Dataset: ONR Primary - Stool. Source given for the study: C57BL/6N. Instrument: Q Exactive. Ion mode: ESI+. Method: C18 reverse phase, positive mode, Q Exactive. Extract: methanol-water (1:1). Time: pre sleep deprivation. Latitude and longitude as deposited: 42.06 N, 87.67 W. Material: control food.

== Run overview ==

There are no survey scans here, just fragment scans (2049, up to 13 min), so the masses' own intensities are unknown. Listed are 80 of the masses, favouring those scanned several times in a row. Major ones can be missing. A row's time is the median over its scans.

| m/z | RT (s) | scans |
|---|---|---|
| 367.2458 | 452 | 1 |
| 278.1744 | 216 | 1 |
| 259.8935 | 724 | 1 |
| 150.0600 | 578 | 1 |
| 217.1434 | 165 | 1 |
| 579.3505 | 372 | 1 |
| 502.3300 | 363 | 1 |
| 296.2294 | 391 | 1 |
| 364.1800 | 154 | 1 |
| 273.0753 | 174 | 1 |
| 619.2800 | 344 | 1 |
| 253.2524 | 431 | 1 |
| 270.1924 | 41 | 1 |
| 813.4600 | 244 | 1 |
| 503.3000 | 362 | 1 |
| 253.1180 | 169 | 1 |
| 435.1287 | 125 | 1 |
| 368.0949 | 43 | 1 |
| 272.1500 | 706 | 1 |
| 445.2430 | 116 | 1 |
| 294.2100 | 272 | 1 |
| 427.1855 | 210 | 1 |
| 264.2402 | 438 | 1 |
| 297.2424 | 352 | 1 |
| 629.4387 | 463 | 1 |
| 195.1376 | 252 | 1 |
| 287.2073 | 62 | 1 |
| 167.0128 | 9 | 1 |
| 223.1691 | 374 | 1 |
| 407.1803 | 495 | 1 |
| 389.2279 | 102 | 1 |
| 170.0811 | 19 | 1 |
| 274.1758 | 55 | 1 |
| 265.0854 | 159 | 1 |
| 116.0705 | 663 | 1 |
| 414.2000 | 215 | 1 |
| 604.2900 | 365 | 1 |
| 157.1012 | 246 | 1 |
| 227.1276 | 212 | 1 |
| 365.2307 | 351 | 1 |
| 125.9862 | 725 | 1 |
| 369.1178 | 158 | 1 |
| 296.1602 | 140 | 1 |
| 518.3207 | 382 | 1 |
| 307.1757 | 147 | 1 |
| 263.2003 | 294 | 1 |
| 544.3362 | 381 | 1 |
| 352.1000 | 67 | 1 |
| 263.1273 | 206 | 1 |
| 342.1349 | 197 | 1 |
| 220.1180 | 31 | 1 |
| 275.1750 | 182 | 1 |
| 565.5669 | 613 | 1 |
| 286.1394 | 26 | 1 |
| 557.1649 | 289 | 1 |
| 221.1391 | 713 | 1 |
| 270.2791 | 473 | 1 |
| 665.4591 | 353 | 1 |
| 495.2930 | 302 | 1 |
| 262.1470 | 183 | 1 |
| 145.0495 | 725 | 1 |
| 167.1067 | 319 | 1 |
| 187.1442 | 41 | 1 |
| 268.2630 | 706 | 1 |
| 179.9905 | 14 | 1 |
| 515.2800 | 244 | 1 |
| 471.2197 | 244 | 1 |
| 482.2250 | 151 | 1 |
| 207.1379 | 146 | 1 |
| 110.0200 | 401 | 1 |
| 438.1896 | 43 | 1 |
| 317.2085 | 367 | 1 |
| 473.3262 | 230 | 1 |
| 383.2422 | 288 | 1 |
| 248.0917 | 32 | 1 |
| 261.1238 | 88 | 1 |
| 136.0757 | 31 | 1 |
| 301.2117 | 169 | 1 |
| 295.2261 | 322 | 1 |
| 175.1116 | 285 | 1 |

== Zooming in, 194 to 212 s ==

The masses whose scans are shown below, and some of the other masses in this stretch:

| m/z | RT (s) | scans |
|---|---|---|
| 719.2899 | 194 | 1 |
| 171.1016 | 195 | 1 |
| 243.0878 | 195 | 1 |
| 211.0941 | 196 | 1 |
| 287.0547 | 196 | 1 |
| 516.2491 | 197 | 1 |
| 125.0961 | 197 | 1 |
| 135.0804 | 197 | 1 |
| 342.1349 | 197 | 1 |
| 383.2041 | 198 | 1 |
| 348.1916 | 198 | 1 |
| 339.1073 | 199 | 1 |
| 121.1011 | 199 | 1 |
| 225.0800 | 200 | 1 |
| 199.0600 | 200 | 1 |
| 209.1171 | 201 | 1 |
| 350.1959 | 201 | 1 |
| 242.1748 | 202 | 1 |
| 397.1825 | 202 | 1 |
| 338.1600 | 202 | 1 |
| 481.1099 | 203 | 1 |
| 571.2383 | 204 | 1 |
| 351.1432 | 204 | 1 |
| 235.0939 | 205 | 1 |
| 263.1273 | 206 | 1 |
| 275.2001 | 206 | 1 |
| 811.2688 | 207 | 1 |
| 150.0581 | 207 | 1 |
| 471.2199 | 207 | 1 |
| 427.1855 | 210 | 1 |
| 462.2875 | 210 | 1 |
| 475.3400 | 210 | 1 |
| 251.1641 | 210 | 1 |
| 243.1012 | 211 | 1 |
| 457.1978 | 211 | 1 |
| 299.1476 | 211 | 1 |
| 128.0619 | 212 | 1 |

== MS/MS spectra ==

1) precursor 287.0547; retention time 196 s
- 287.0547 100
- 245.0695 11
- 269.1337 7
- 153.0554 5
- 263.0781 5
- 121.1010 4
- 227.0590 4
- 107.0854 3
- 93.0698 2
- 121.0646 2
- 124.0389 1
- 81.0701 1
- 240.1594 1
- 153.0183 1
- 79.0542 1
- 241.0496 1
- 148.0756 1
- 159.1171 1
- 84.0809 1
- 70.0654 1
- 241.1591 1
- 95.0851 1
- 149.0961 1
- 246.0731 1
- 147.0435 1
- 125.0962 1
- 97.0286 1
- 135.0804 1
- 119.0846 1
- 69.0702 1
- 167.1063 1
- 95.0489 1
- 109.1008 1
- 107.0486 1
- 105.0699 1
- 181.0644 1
Tentative composition C15H11O6+. May be an in-source fragment.

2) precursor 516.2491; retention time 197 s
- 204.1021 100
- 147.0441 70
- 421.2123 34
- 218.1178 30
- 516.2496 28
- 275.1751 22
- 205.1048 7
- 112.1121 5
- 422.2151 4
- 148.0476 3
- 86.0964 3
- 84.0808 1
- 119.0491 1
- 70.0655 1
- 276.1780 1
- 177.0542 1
Tentative formulas, best first: C30H34N3O5+ 0.33. Small ions: 112.1121 C7H14N+.

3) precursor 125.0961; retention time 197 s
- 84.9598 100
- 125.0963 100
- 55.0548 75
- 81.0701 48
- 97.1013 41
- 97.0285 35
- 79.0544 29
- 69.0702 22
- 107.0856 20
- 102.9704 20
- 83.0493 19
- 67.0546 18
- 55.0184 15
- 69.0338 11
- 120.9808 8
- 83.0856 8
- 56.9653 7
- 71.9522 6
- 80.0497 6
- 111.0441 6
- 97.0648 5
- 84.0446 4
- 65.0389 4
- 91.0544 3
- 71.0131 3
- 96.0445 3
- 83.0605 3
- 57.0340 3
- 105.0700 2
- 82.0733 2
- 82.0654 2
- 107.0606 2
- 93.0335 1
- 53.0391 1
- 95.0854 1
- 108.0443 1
Ion formula C8H13O+; adduct and structure open. Estimated probability 1.00.
Peak formulas, by exact mass: m/z 125.0963 C8H13O+ precursor; m/z 107.0856 C8H11+ loss of H2O; m/z 97.1013 C7H13+ loss of CO; m/z 97.0648 C6H9O+ loss of C2H4; m/z 83.0856 C6H11+ loss of C2H2O; m/z 83.0493 C5H7O+ loss of C3H6; m/z 81.0701 C6H9+ loss of C2H4O; m/z 79.0544 C6H7+ loss of C2H6O; m/z 69.0702 C5H9+ loss of C3H4O; m/z 69.0338 C4H5O+ loss of C4H8; m/z 67.0546 C5H7+ loss of C3H6O; m/z 55.0548 C4H7+ loss of C4H6O; m/z 55.0184 C3H3O+ loss of C5H10

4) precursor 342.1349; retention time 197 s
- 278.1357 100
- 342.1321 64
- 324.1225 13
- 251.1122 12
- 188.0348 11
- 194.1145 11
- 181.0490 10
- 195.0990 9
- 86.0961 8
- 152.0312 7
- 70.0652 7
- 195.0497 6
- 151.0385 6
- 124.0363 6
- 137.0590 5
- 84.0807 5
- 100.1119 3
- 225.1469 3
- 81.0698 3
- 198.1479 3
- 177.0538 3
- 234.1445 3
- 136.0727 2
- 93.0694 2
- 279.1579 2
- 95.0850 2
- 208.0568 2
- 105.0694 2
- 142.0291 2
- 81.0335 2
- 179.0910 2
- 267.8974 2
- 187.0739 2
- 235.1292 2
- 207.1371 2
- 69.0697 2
Tentative formulas, best first: C14H25NNaO5S+ 0.20. Small ions: 86.0961 C5H12N+, 84.0807 C5H10N+, 70.0652 C4H8N+.

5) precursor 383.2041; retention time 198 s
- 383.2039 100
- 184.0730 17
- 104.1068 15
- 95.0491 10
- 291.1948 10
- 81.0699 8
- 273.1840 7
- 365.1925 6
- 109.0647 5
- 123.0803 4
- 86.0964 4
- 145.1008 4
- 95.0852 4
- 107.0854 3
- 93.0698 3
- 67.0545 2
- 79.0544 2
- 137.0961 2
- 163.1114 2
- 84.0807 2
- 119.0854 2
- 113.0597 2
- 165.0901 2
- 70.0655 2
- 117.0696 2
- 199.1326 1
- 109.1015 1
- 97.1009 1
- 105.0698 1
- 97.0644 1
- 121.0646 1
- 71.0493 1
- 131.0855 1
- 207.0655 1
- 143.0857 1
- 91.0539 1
Tentative formulas, best first: C14H32N4O6P+ 0.15. Small ions: 145.1008 C11H13+, 143.0857 C11H11+, 137.0961 C9H13O+, 131.0855 C10H11+, 123.0803 C8H11O+, 121.0646 C8H9O+, 119.0854 C9H11+, 117.0696 C9H9+, 113.0597 C6H9O2+, 109.1015 C8H13+, 109.0647 C7H9O+, 107.0854 C8H11+, 105.0698 C8H9+, 104.1068 C5H14NO+, 97.1009 C7H13+, 95.0852 C7H11+, 95.0491 C6H7O+, 93.0698 C7H9+, 91.0539 C7H7+, 86.0964 C5H12N+, 84.0807 C5H10N+, 81.0699 C6H9+, 79.0544 C6H7+, 71.0493 C4H7O+, 70.0655 C4H8N+, 67.0545 C5H7+. Commonly read as 104.1068 (choline), though other structures fit.

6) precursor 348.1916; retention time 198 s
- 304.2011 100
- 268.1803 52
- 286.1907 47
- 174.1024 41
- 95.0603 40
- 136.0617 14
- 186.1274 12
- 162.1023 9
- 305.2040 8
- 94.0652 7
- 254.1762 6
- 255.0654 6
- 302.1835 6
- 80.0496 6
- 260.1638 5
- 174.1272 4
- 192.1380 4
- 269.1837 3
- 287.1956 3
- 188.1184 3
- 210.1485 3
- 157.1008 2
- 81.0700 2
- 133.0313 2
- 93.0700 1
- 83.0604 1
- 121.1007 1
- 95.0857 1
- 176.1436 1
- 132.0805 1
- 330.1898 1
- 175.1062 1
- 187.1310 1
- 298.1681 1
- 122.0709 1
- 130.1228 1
Tentative formulas, best first: C18H26N3O4+ 0.88. If right, neutral C18H25N3O4, [M+H]+. If C18H26N3O4+: peaks explained: 304.2011 C17H26N3O2+, 286.1907 C17H24N3O+, 268.1803 C17H22N3+, 260.1638 C16H22NO2+, 192.1380 C12H18NO+, 186.1274 C13H16N+, 174.1272 C12H16N+, 174.1024 C10H12N3+, 162.1023 C9H12N3+, 95.0603 C5H7N2+, 94.0652 C6H8N+, 80.0496 C5H6N+. Losses from the precursor: CO2 to 304.2011.

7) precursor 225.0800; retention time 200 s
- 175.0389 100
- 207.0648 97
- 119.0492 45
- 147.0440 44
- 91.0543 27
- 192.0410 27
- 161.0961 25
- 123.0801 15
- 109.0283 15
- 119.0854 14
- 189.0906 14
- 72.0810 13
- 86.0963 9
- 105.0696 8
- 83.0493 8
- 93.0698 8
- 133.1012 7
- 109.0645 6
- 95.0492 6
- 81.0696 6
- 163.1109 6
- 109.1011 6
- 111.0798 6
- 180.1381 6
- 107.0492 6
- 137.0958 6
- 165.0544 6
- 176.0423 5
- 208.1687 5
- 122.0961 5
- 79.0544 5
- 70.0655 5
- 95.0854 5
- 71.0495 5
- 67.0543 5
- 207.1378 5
Small ions: 137.0958 C9H13O+, 133.1012 C10H13+, 122.0961 C8H12N+, 119.0854 C9H11+, 109.1011 C8H13+, 109.0645 C7H9O+, 107.0492 C7H7O+, 105.0696 C8H9+, 95.0492 C6H7O+, 93.0698 C7H9+, 91.0543 C7H7+, 86.0963 C5H12N+, 83.0493 C5H7O+, 81.0696 C6H9+, 79.0544 C6H7+, 72.0810 C4H10N+, 70.0655 C4H8N+. Commonly read as 91.0543 (benzyl or tropylium), though other structures fit.

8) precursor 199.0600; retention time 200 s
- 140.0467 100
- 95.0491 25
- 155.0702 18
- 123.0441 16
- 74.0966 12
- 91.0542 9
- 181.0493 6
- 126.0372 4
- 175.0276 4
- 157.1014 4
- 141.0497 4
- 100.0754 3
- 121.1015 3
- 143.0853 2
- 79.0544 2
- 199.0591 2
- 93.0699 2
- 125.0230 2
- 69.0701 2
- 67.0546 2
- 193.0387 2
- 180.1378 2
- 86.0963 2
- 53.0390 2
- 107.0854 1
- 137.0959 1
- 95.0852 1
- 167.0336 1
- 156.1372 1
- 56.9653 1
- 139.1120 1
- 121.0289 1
Likely Syringic acid, COc1cc(C(=O)O)cc(OC)c1O or a close isomer (C9H10O5, [M+H]+). Estimated probability 0.72.
Peak formulas, by exact mass: m/z 199.0591 C9H11O5+ precursor; m/z 181.0493 C9H9O4+ loss of H2O; m/z 155.0702 C8H11O3+ loss of CO2; m/z 140.0467 C7H8O3+•; m/z 123.0441 C7H7O2+ loss of C2H4O3; m/z 95.0491 C6H7O+; m/z 91.0542 C7H7+
Ranked candidates for C9H10O5 [M+H]+: Syringic acid, COc1cc(C(=O)O)cc(OC)c1O 0.37; 3-Hydroxy-4,5-dimethoxybenzoic acid, COc1cc(C(=O)O)cc(O)c1OC 0.05; none of these 0.58

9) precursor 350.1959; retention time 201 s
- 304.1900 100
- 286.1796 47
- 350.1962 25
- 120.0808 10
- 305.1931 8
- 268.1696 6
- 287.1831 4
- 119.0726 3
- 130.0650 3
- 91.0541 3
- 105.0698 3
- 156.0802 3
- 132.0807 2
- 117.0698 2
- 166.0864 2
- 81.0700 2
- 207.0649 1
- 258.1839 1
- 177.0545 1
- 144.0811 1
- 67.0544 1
Ion C19H28NO5+, likely [M+H]+ of C19H27NO5; structure open. Estimated probability 0.92. Class: Carboxylic acids and derivatives.
Peak formulas, by exact mass: m/z 350.1962 C19H28NO5+ precursor; m/z 304.1900 C18H26NO3+ loss of CH2O2; m/z 286.1796 C18H24NO2+ loss of CH2O2 + H2O; m/z 268.1696 C18H22NO+; m/z 120.0808 C8H10N+

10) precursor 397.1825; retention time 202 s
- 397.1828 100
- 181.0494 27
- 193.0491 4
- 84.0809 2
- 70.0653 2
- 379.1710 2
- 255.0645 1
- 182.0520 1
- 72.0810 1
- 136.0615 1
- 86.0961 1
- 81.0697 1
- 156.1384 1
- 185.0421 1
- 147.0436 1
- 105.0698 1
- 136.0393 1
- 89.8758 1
Small ions: 84.0809 C5H10N+, 70.0653 C4H8N+.

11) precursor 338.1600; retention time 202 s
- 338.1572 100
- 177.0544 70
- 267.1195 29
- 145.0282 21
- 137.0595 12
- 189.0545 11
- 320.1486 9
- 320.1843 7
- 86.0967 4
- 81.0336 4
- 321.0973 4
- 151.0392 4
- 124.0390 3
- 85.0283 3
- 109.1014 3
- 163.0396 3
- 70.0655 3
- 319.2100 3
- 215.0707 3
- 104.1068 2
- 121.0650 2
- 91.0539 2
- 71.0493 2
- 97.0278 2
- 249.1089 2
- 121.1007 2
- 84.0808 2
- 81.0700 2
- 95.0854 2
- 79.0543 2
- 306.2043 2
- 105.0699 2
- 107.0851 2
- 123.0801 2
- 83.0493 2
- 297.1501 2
Losses from the precursor: H2O to 320.1486. Small ions: 86.0967 C5H12N+, 81.0336 C5H5O+.

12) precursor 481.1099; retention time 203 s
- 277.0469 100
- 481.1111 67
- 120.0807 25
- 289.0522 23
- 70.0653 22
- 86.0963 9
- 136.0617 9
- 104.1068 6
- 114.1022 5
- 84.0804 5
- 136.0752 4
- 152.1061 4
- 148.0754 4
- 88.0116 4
Small ions: 136.0617 C5H6N5+, 120.0807 C8H10N+, 114.1022 C5H12N3+, 104.1068 C5H14NO+, 86.0963 C5H12N+, 70.0653 C4H8N+. Commonly read as 120.0807 (phenylalanine immonium), 70.0653 (proline immonium), though other structures fit.

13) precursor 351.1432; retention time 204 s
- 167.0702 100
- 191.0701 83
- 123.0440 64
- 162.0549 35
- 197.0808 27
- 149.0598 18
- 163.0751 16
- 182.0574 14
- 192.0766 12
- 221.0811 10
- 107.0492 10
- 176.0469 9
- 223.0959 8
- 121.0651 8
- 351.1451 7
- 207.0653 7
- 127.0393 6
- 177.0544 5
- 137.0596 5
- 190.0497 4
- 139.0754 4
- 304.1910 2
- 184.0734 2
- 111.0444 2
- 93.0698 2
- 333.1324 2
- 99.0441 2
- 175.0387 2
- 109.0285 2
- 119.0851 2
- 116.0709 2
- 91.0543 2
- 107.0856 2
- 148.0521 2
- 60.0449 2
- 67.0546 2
Ion C18H23O7+, likely [M+H]+ of C18H22O7; structure open. Estimated probability 0.90.
Peak formulas, by exact mass: m/z 351.1451 C18H23O7+ precursor; m/z 223.0959 C12H15O4+; m/z 221.0811 C12H13O4+; m/z 207.0653 C11H11O4+; m/z 197.0808 C10H13O4+; m/z 191.0701 C11H11O3+; m/z 182.0574 C9H10O4+•; m/z 177.0544 C10H9O3+; m/z 167.0702 C9H11O3+; m/z 163.0751 C10H11O2+; m/z 149.0598 C9H9O2+; m/z 137.0596 C8H9O2+; m/z 127.0393 C6H7O3+; m/z 123.0440 C7H7O2+; m/z 121.0651 C8H9O+; m/z 107.0492 C7H7O+

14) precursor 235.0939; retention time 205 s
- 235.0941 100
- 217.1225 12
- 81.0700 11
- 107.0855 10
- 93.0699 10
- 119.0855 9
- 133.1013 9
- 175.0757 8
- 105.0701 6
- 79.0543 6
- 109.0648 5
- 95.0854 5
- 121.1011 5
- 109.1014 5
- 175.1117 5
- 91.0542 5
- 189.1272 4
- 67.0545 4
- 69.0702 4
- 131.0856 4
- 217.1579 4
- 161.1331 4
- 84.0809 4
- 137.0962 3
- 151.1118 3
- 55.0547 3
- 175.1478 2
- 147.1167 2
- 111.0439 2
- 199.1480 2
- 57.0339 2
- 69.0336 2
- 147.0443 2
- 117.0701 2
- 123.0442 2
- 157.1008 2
Small ions: 151.1118 C10H15O+, 137.0962 C9H13O+, 133.1013 C10H13+, 123.0442 C7H7O2+, 121.1011 C9H13+, 119.0855 C9H11+, 111.0439 C6H7O2+, 109.1014 C8H13+, 109.0648 C7H9O+, 107.0855 C8H11+, 105.0701 C8H9+, 95.0854 C7H11+, 93.0699 C7H9+, 91.0542 C7H7+, 84.0809 C5H10N+, 81.0700 C6H9+, 79.0543 C6H7+, 69.0702 C5H9+, 69.0336 C4H5O+, 67.0545 C5H7+, 57.0339 C3H5O+, 55.0547 C4H7+. Commonly read as 91.0542 (benzyl or tropylium), 84.0809 (lysine or pipecolate immonium), though other structures fit.

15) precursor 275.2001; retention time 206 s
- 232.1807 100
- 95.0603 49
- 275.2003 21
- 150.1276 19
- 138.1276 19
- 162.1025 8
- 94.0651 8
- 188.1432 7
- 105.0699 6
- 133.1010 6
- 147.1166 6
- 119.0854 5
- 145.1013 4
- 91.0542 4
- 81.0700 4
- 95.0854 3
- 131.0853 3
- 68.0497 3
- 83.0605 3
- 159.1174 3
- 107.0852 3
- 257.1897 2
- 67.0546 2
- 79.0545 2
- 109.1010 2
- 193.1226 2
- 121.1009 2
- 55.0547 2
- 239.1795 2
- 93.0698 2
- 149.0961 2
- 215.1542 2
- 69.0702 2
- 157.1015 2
Tentative composition C18H27O2+.

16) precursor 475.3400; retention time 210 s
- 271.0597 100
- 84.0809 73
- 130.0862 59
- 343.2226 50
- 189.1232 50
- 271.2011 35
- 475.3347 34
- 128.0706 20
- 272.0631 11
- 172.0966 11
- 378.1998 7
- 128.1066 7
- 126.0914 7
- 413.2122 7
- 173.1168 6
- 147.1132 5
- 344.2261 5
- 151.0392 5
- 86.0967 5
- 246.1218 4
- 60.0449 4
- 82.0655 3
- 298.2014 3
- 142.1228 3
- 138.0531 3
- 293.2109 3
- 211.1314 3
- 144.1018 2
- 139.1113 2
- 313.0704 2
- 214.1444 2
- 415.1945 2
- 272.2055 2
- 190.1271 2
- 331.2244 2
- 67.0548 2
Small ions: 172.0966 C8H14NO3+, 147.1132 C6H15N2O2+, 130.0862 C6H12NO2+, 128.0706 C6H10NO2+, 126.0914 C7H12NO+, 84.0809 C5H10N+. Commonly read as 84.0809 (lysine or pipecolate immonium), though other structures fit.

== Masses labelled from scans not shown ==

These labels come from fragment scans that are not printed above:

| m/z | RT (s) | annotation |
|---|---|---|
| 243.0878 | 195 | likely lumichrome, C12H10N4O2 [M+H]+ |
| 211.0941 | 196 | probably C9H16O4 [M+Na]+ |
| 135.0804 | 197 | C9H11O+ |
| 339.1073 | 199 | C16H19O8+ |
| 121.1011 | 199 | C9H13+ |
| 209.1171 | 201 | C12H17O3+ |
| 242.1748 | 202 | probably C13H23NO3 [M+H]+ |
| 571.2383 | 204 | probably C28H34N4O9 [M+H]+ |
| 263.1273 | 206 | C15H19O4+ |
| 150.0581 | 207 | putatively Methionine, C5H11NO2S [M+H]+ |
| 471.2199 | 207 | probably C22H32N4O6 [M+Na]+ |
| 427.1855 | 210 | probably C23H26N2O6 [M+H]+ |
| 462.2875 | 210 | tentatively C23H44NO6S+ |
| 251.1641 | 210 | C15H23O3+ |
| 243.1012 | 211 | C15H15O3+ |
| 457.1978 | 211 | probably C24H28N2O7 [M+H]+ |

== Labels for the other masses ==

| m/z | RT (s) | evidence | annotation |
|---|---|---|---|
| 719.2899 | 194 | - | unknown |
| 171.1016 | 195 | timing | probably [M+H-H2O]+ of the molecule that gives 211.0941 (C9H16O4) |
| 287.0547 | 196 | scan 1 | tentatively C15H11O6+ |
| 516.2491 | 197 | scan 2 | unknown |
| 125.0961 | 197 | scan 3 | C8H13O+ |
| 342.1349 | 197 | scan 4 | unknown |
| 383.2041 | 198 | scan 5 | unknown |
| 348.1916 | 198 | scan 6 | unknown |
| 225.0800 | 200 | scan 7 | unknown |
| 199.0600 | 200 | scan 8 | likely Syringic acid or an isomer, C9H10O5 [M+H]+ |
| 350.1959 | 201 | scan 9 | probably C19H27NO5 [M+H]+ |
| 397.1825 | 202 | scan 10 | unknown |
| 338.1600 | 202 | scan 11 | unknown |
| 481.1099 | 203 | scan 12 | unknown |
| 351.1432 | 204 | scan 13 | probably C18H22O7 [M+H]+ |
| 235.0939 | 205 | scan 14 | unknown |
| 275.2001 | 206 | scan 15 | tentatively C18H27O2+ |
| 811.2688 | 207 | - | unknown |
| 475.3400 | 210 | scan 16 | unknown |
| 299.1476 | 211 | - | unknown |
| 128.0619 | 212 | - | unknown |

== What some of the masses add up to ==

- At 196 s, 2 masses probably come from one molecule, C9H16O4: 211.0941 [M+Na]+ and 171.1016 [M+H-H2O]+.